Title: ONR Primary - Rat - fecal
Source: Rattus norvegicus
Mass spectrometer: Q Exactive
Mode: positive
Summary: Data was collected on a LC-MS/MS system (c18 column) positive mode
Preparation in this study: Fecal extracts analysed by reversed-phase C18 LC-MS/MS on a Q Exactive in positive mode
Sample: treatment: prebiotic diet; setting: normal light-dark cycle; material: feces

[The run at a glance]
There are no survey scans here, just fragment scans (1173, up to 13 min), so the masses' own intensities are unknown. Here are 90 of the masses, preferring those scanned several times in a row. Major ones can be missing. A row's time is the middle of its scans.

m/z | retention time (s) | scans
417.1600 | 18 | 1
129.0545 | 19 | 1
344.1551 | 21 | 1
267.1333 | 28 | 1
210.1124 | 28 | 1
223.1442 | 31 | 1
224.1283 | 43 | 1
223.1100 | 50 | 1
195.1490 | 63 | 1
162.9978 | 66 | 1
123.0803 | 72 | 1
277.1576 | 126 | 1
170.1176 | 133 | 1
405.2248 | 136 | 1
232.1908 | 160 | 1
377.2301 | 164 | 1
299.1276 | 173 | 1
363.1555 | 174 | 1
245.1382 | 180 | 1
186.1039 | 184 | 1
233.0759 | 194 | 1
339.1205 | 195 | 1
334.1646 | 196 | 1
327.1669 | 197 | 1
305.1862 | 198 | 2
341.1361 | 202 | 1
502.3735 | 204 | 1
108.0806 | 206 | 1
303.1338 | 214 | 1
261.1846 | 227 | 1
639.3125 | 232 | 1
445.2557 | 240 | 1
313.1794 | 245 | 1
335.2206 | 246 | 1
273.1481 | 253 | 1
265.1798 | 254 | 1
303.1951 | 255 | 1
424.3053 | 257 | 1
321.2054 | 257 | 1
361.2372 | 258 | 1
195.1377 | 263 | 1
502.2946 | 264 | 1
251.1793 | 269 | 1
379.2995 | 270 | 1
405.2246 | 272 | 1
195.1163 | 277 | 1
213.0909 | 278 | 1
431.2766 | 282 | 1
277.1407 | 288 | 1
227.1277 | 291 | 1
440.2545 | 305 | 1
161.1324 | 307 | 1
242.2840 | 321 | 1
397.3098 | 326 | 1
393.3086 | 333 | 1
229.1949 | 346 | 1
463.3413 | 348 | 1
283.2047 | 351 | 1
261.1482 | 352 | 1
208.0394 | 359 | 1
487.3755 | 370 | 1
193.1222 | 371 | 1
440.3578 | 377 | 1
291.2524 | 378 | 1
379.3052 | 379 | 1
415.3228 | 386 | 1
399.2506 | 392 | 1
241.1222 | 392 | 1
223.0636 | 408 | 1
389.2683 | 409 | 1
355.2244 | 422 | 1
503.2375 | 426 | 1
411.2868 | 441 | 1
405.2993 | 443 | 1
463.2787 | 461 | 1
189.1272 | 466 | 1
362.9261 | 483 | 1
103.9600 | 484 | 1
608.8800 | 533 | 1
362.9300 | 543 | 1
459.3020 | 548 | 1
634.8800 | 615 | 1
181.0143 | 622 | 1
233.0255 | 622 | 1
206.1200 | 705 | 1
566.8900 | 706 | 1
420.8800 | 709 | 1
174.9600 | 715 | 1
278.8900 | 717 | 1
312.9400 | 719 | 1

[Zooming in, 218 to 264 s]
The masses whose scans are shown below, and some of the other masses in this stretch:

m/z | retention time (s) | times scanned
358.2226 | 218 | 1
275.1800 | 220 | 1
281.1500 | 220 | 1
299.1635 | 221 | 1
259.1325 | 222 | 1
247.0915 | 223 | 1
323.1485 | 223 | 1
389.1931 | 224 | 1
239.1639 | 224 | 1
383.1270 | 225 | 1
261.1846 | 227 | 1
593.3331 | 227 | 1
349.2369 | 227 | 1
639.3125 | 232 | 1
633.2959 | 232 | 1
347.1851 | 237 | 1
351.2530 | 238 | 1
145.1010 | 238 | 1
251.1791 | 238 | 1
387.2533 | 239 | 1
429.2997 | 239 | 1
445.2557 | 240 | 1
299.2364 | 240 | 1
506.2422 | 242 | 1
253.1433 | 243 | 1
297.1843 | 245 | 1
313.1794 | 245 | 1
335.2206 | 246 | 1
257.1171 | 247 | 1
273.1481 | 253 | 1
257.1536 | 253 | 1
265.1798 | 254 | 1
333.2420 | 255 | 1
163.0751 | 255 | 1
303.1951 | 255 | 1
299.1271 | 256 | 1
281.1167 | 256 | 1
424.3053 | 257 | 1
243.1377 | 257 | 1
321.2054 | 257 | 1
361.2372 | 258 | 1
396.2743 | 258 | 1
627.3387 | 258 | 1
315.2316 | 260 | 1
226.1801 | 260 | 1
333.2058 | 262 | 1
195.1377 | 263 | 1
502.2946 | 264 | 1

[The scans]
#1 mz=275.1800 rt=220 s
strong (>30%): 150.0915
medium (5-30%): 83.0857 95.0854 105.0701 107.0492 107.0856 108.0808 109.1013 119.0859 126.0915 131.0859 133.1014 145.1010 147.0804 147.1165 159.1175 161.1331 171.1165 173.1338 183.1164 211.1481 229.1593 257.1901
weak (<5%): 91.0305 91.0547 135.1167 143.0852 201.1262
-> Low-mass fragments fit 171.1165 C13H15+, 145.1010 C11H13+, 131.0859 C10H11+, 126.0915 C7H12NO+, 119.0859 C9H11+, 109.1013 C8H13+, 105.0701 C8H9+, 95.0854 C7H11+, 83.0857 C6H11+.

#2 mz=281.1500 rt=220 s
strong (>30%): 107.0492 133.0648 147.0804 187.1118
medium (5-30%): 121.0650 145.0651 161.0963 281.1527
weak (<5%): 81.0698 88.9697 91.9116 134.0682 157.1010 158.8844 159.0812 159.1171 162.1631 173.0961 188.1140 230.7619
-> Low-mass fragments fit 121.0650 C8H9O+, 107.0492 C7H7O+.

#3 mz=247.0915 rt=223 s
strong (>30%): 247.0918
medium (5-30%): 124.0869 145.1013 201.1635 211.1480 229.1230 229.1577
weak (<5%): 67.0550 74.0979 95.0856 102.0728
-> Low-mass fragments fit 145.1013 C11H13+, 124.0869 C6H10N3+, 95.0856 C7H11+, 67.0550 C5H7+.

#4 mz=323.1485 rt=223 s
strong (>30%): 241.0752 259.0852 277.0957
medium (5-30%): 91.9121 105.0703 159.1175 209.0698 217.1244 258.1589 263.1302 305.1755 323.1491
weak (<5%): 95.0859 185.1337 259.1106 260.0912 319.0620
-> The ion is C17H23O6+. A better scan would help confirm this. Some main peaks are unassigned, so the spectrum may be mixed.

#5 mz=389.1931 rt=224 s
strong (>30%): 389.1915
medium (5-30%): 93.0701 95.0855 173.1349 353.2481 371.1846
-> The ion is C20H30NaO6+. Confidence 0.97.
Peak assignments: 93.0701 C7H9+; 95.0855 C7H11+; 371.1846 C20H28NaO5+ loss of H2O; 389.1915 C20H30NaO6+ precursor

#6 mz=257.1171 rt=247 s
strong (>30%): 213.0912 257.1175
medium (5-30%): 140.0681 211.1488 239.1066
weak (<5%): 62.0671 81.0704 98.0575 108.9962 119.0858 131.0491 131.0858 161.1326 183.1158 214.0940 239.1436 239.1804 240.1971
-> The ion is C16H17O3+. Confidence 0.95.
Peak assignments: 81.0704 C6H9+ loss of C10H8O3; 131.0491 C9H7O+ loss of C7H10O2; 131.0858 C10H11+ loss of C6H6O3; 213.0912 C14H13O2+ loss of C2H4O; 239.1066 C16H15O2+ loss of H2O; 257.1175 C16H17O3+ precursor

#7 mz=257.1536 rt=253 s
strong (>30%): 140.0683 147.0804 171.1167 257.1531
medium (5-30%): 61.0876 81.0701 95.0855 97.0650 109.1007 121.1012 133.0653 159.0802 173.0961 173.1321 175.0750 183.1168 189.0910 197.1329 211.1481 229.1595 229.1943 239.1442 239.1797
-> [M+H-H2O]+ of C17H22O3; best candidate, uncertain: Podocarpic acid, CC1(C(=O)O)CCCC2(C)c3cc(O)ccc3CCC12. Confidence 0.69. Class: Prenol lipids.
Candidates for C17H22O3 [M+H-H2O]+, with the chance of each: Podocarpic acid, CC1(C(=O)O)CCCC2(C)c3cc(O)ccc3CCC12 (69%); other (31%)
Peak assignments: 81.0701 C6H9+ loss of C11H12O2; 95.0855 C7H11+ loss of C10H10O2; 97.0650 C6H9O+ loss of C11H12O; 109.1007 C8H13+ loss of C9H8O2; 121.1012 C9H13+ loss of C8H8O2; 133.0653 C9H9O+ loss of C8H12O; 147.0804 C10H11O+ loss of C7H10O; 159.0802 C11H11O+ loss of C6H10O; 171.1167 C13H15+ loss of C4H6O2; 173.0961 C12H13O+ loss of C5H8O; 173.1321 C13H17+ loss of C4H4O2; 175.0750 C11H11O2+ loss of C6H10; 183.1168 C14H15+ loss of C3H6O2; 189.0910 C12H13O2+ loss of C5H8; 197.1329 C15H17+ loss of C2H4O2; 211.1481 C16H19+ loss of CH2O2; 229.1595 C16H21O+ loss of CO; 239.1442 C17H19O+ loss of H2O; 257.1531 C17H21O2+ precursor

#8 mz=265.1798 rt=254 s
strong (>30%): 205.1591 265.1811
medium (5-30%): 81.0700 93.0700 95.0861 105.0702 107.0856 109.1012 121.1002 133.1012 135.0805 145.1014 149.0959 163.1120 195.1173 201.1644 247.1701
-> The ion is C16H25O3+. Confidence 1.00.
Peak assignments: 81.0700 C6H9+ loss of C10H16O3; 93.0700 C7H9+ loss of C9H16O3; 95.0861 C7H11+ loss of C9H14O3; 105.0702 C8H9+ loss of C8H16O3; 107.0856 C8H11+ loss of C8H14O3; 109.1012 C8H13+ loss of C8H12O3; 133.1012 C10H13+ loss of C6H12O3; 135.0805 C9H11O+ loss of C7H14O2; 145.1014 C11H13+ loss of C5H12O3; 149.0959 C10H13O+ loss of C6H12O2; 163.1120 C11H15O+ loss of C5H10O2; 195.1173 C15H15+; 201.1644 C15H21+ loss of CH2O2 + H2O; 205.1591 C14H21O+ loss of C2H4O2; 247.1701 C16H23O2+ loss of H2O; 265.1811 C16H25O3+ precursor

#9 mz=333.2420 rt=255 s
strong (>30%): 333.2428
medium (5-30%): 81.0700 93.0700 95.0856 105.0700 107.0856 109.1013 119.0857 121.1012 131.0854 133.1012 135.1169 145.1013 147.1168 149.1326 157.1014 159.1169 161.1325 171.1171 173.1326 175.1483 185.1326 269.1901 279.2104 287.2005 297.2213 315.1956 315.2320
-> The ion is C21H33O3+. Confidence 1.00. Class: Steroids and steroid derivatives.
Peak assignments: 81.0700 C6H9+; 93.0700 C7H9+; 95.0856 C7H11+; 105.0700 C8H9+; 107.0856 C8H11+; 109.1013 C8H13+; 119.0857 C9H11+; 121.1012 C9H13+; 131.0854 C10H11+; 133.1012 C10H13+; 135.1169 C10H15+ loss of C11H18O3; 145.1013 C11H13+ loss of C10H20O3; 147.1168 C11H15+ loss of C10H18O3; 149.1326 C11H17+ loss of C10H16O3; 157.1014 C12H13+ loss of C9H20O3; 159.1169 C12H15+ loss of C9H18O3; 161.1325 C12H17+ loss of C9H16O3; 171.1171 C13H15+ loss of C8H18O3; 173.1326 C13H17+ loss of C8H16O3; 175.1483 C13H19+ loss of C8H14O3; 185.1326 C14H17+ loss of C7H16O3; 269.1901 C19H25O+; 279.2104 C21H27+ loss of 3 H2O; 287.2005 C19H27O2+ loss of C2H6O; 297.2213 C21H29O+ loss of 2 H2O; 315.2320 C21H31O2+ loss of H2O; 333.2428 C21H33O3+ precursor

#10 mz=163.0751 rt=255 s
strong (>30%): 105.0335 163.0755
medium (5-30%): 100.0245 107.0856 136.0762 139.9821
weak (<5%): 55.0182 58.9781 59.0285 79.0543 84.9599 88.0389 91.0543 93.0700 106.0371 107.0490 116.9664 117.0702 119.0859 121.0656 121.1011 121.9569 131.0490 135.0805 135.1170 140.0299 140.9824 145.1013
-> The ion is C10H11O2+. Confidence 0.94.
Peak assignments: 79.0543 C6H7+ loss of C4H4O2; 93.0700 C7H9+ loss of C3H2O2; 105.0335 C7H5O+ loss of C3H6O; 107.0856 C8H11+ loss of C2O2; 119.0859 C9H11+ loss of CO2; 163.0755 C10H11O2+ precursor

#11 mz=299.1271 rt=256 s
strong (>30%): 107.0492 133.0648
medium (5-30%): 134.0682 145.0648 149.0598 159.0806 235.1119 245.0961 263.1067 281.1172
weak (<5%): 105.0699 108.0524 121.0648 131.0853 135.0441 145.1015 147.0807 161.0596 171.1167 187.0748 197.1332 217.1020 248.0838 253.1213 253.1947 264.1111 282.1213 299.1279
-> Neutral formula C18H18O4 ([M+H]+); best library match Enterolactone, SMILES O=C1OCC(Cc2cccc(O)c2)C1Cc1cccc(O)c1. Compound class: Lignans, neolignans and related compounds > Furanoid lignans.
Peak assignments: 105.0699 C8H9+ loss of C10H10O4; 107.0492 C7H7O+ (*Cc1cccc(O)c1); 121.0648 C8H9O+ loss of C10H10O3; 133.0648 C9H9O+ loss of C9H10O3; 135.0441 C8H7O2+ loss of C10H12O2; 145.0648 C10H9O+ loss of C8H10O3; 147.0807 C10H11O+ loss of C8H8O3; 149.0598 C9H9O2+ loss of C9H10O2; 159.0806 C11H11O+ loss of C7H8O3; 161.0596 C10H9O2+ loss of C8H10O2; 187.0748 C12H11O2+ loss of C6H8O2; 217.1020 C17H13+; 235.1119 C17H15O+ loss of CH2O2 + H2O; 245.0961 C18H13O+ loss of 3 H2O; 263.1067 C18H15O2+ loss of 2 H2O; 281.1172 C18H17O3+ loss of H2O; 299.1279 C18H19O4+ precursor

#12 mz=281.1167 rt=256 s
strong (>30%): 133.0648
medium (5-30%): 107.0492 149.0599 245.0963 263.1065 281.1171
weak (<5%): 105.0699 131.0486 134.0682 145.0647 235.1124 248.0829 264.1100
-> Elutes with scan 11, and the two masses fit one molecule, C18H18O4, as [M+H]+ there and [M+H-H2O]+ here. So this ion is probably C18H17O3+.
Peak assignments: 107.0492 C7H7O+ loss of C11H10O2; 133.0648 C9H9O+ loss of C9H8O2; 149.0599 C9H9O2+ loss of C9H8O; 245.0963 C18H13O+ loss of 2 H2O; 263.1065 C18H15O2+ loss of H2O; 281.1171 C18H17O3+ precursor

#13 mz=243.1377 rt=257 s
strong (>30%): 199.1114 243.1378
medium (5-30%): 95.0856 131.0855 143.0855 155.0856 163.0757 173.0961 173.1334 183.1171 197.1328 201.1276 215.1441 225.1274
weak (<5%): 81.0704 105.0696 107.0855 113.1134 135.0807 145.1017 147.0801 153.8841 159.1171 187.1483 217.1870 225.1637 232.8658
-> The ion is C16H19O2+. Confidence 1.00.
Peak assignments: 81.0704 C6H9+ loss of C10H10O2; 95.0856 C7H11+ loss of C9H8O2; 105.0696 C8H9+ loss of C8H10O2; 107.0855 C8H11+ loss of C8H8O2; 131.0855 C10H11+ loss of C6H8O2; 135.0807 C9H11O+ loss of C7H8O; 143.0855 C11H11+ loss of C5H8O2; 145.1017 C11H13+ loss of C5H6O2; 147.0801 C10H11O+ loss of C6H8O; 155.0856 C12H11+ loss of C4H8O2; 159.1171 C12H15+ loss of C4H4O2; 163.0757 C10H11O2+ loss of C6H8; 173.0961 C12H13O+ loss of C4H6O; 173.1334 C13H17+ loss of C3H2O2; 183.1171 C14H15+ loss of C2H4O2; 187.1483 C14H19+ loss of C2O2; 197.1328 C15H17+ loss of CH2O2; 199.1114 C14H15O+ loss of C2H4O; 201.1276 C14H17O+ loss of C2H2O; 215.1441 C15H19O+ loss of CO; 225.1274 C16H17O+ loss of H2O; 243.1378 C16H19O2+ precursor

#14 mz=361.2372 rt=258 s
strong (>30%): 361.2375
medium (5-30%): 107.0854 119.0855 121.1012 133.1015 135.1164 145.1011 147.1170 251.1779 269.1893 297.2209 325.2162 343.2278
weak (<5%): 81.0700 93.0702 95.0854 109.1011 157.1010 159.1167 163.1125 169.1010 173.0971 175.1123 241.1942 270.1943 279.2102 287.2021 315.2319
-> The ion is C22H33O4+. Confidence 1.00.
Peak assignments: 81.0700 C6H9+; 93.0702 C7H9+; 95.0854 C7H11+; 107.0854 C8H11+; 109.1011 C8H13+; 119.0855 C9H11+; 121.1012 C9H13+; 133.1015 C10H13+; 135.1164 C10H15+; 145.1011 C11H13+; 147.1170 C11H15+; 157.1010 C12H13+; 159.1167 C12H15+; 163.1125 C11H15O+ loss of C11H18O3; 169.1010 C13H13+ loss of C9H20O4; 173.0971 C12H13O+ loss of C10H20O3; 175.1123 C12H15O+ loss of C10H18O3; 241.1942 C18H25+ loss of C4H8O4; 269.1893 C19H25O+ loss of C3H8O3; 279.2102 C21H27+; 297.2209 C21H29O+ loss of CH2O2 + H2O; 315.2319 C21H31O2+ loss of CH2O2; 325.2162 C22H29O2+ loss of 2 H2O; 343.2278 C22H31O3+ loss of H2O; 361.2375 C22H33O4+ precursor

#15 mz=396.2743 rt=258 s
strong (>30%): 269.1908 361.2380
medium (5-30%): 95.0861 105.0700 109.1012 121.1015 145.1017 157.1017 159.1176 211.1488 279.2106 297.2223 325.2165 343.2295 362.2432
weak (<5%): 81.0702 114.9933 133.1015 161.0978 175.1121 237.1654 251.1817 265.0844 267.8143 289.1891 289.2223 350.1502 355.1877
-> C22H38NO5+; most likely C22H34O5 as [M+NH4]+. No structure assigned. Confidence 0.96. Class: Steroids and steroid derivatives.
Peak assignments: 95.0861 C7H11+; 105.0700 C8H9+; 109.1012 C8H13+; 121.1015 C9H13+; 133.1015 C10H13+; 145.1017 C11H13+; 157.1017 C12H13+; 159.1176 C12H15+; 175.1121 C12H15O+; 211.1488 C16H19+; 269.1908 C19H25O+; 279.2106 C21H27+; 297.2223 C21H29O+; 325.2165 C22H29O2+; 361.2380 C22H33O4+ loss of H2O + NH3

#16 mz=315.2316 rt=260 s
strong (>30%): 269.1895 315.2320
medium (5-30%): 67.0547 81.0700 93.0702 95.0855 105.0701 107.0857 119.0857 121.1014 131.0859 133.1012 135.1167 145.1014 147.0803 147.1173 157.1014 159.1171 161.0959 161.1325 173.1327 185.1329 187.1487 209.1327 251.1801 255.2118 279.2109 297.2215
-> The ion is C21H31O2+. Confidence 1.00.
Peak assignments: 67.0547 C5H7+; 81.0700 C6H9+; 93.0702 C7H9+; 95.0855 C7H11+; 105.0701 C8H9+; 107.0857 C8H11+; 119.0857 C9H11+ loss of C12H20O2; 121.1014 C9H13+ loss of C12H18O2; 131.0859 C10H11+ loss of C11H20O2; 133.1012 C10H13+ loss of C11H18O2; 135.1167 C10H15+ loss of C11H16O2; 145.1014 C11H13+ loss of C10H18O2; 147.0803 C10H11O+ loss of C11H20O; 147.1173 C11H15+ loss of C10H16O2; 157.1014 C12H13+ loss of C9H18O2; 159.1171 C12H15+ loss of C9H16O2; 161.0959 C11H13O+ loss of C10H18O; 161.1325 C12H17+ loss of C9H14O2; 173.1327 C13H17+ loss of C8H14O2; 185.1329 C14H17+ loss of C7H14O2; 187.1487 C14H19+ loss of C7H12O2; 251.1801 C19H23+; 255.2118 C19H27+ loss of C2H4O2; 269.1895 C19H25O+ loss of C2H6O; 279.2109 C21H27+ loss of 2 H2O; 297.2215 C21H29O+ loss of H2O; 315.2320 C21H31O2+ precursor

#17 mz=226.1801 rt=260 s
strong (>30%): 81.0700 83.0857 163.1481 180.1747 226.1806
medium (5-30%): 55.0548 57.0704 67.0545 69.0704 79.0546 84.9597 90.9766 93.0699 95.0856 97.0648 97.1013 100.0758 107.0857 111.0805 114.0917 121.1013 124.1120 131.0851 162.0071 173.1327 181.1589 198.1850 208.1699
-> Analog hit: FA 13:1;O2 | [M+H-H2O]+ | delta -0.9840 | +HN -O. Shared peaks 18, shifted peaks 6. That gives C13H24NO2+. Treat the relationship as a lead only.
Peak assignments: 55.0548 C4H7+ loss of C9H17NO2; 57.0704 C4H9+ loss of C9H15NO2; 67.0545 C5H7+ loss of C8H17NO2; 69.0704 C5H9+ loss of C8H15NO2; 79.0546 C6H7+ loss of C7H17NO2; 81.0700 C6H9+ loss of C7H15NO2; 83.0857 C6H11+ loss of C7H13NO2; 93.0699 C7H9+ loss of C6H15NO2; 95.0856 C7H11+ loss of C6H13NO2; 97.0648 C6H9O+ loss of C7H15NO; 97.1013 C7H13+ loss of C6H11NO2; 100.0758 C5H10NO+ loss of C8H14O; 107.0857 C8H11+ loss of C5H13NO2; 111.0805 C7H11O+ loss of C6H13NO; 114.0917 C6H12NO+ loss of C7H12O; 121.1013 C9H13+ loss of C4H11NO2; 124.1120 C8H14N+ loss of C5H10O2; 163.1481 C12H19+ loss of CH5NO2; 180.1747 C12H22N+ loss of CH2O2; 181.1589 C12H21O+ loss of CH3NO; 226.1806 C13H24NO2+ precursor

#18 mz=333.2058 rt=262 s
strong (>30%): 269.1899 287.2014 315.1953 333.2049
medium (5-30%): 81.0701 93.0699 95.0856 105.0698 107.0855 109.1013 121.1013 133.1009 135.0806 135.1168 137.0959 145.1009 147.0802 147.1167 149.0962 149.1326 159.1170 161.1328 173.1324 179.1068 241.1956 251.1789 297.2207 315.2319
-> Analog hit: a known compound | C=C1CCC2C(C)(C(=O)O)CCCC2(C)C1CCC(=CCO)CO | [M+H-H2O]+ | delta +13.9793 | +O -H2. (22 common, 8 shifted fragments) That gives C20H29O4+. The scaffold is a hypothesis.
Peak assignments: 81.0701 C6H9+; 93.0699 C7H9+; 95.0856 C7H11+; 105.0698 C8H9+; 107.0855 C8H11+; 109.1013 C8H13+; 121.1013 C9H13+; 133.1009 C10H13+; 135.0806 C9H11O+ loss of C11H18O3; 135.1168 C10H15+ loss of C10H14O4; 137.0959 C9H13O+ loss of C11H16O3; 145.1009 C11H13+ loss of C9H16O4; 147.0802 C10H11O+ loss of C10H18O3; 147.1167 C11H15+ loss of C9H14O4; 149.0962 C10H13O+ loss of C10H16O3; 149.1326 C11H17+ loss of C9H12O4; 159.1170 C12H15+ loss of C8H14O4; 161.1328 C12H17+ loss of C8H12O4; 173.1324 C13H17+ loss of C7H12O4; 179.1068 C11H15O2+ loss of C9H14O2; 269.1899 C19H25O+ loss of CH2O2 + H2O; 287.2014 C19H27O2+ loss of CH2O2; 315.1953 C20H27O3+ loss of H2O; 333.2049 C20H29O4+ precursor

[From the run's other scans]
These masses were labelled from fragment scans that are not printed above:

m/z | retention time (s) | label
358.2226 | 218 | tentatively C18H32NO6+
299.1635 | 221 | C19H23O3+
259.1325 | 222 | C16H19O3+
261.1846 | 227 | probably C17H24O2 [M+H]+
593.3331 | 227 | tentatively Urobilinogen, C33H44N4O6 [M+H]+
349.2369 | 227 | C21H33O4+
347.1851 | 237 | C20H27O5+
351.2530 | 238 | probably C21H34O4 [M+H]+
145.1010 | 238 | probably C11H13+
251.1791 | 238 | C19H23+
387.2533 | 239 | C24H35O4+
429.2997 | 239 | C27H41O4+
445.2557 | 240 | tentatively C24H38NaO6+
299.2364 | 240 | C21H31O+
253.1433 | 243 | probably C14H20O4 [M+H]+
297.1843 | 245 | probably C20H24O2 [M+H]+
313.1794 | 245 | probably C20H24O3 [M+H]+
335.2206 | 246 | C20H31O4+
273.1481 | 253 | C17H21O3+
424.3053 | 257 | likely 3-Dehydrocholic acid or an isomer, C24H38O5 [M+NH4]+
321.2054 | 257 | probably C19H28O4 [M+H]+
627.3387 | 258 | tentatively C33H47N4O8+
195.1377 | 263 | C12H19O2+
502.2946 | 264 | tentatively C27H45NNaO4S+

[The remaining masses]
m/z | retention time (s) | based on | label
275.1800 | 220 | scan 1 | unlabelled
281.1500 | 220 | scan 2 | unlabelled
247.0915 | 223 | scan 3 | unlabelled
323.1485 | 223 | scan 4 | probably C17H23O6+ (the spectrum may be mixed)
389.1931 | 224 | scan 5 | C20H30NaO6+
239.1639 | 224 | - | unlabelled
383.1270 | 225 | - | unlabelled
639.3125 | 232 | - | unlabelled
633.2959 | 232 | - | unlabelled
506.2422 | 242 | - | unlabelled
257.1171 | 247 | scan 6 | C16H17O3+
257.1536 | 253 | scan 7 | tentatively Podocarpic acid, C17H22O3 [M+H-H2O]+
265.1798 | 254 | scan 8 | C16H25O3+
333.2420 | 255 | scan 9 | C21H33O3+
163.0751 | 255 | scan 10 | C10H11O2+
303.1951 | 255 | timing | probably [M+H-H2O]+ of the molecule that gives 321.2054 (C19H28O4)
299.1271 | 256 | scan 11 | putatively Enterolactone, C18H18O4 [M+H]+
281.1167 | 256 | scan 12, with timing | probably [M+H-H2O]+ of the molecule that gives 299.1271 (putatively Enterolactone)
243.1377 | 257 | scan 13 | C16H19O2+
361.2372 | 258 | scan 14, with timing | probably [M+H-H2O]+ of the molecule that gives 396.2743 (C22H34O5)
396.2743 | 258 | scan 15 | probably C22H34O5 [M+NH4]+
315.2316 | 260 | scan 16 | C21H31O2+
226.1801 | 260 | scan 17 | C13H24NO2+
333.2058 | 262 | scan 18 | C20H29O4+

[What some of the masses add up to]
- At 256 s, 2 masses probably come from one molecule, putatively Enterolactone (C18H18O4): 299.1271 [M+H]+ and 281.1167 [M+H-H2O]+.
- At 257 s, 2 masses probably come from one molecule, C19H28O4: 321.2054 [M+H]+ and 303.1951 [M+H-H2O]+.
- At 258 s, 2 masses probably come from one molecule, C22H34O5: 396.2743 [M+NH4]+ and 361.2372 [M+H-H2O]+.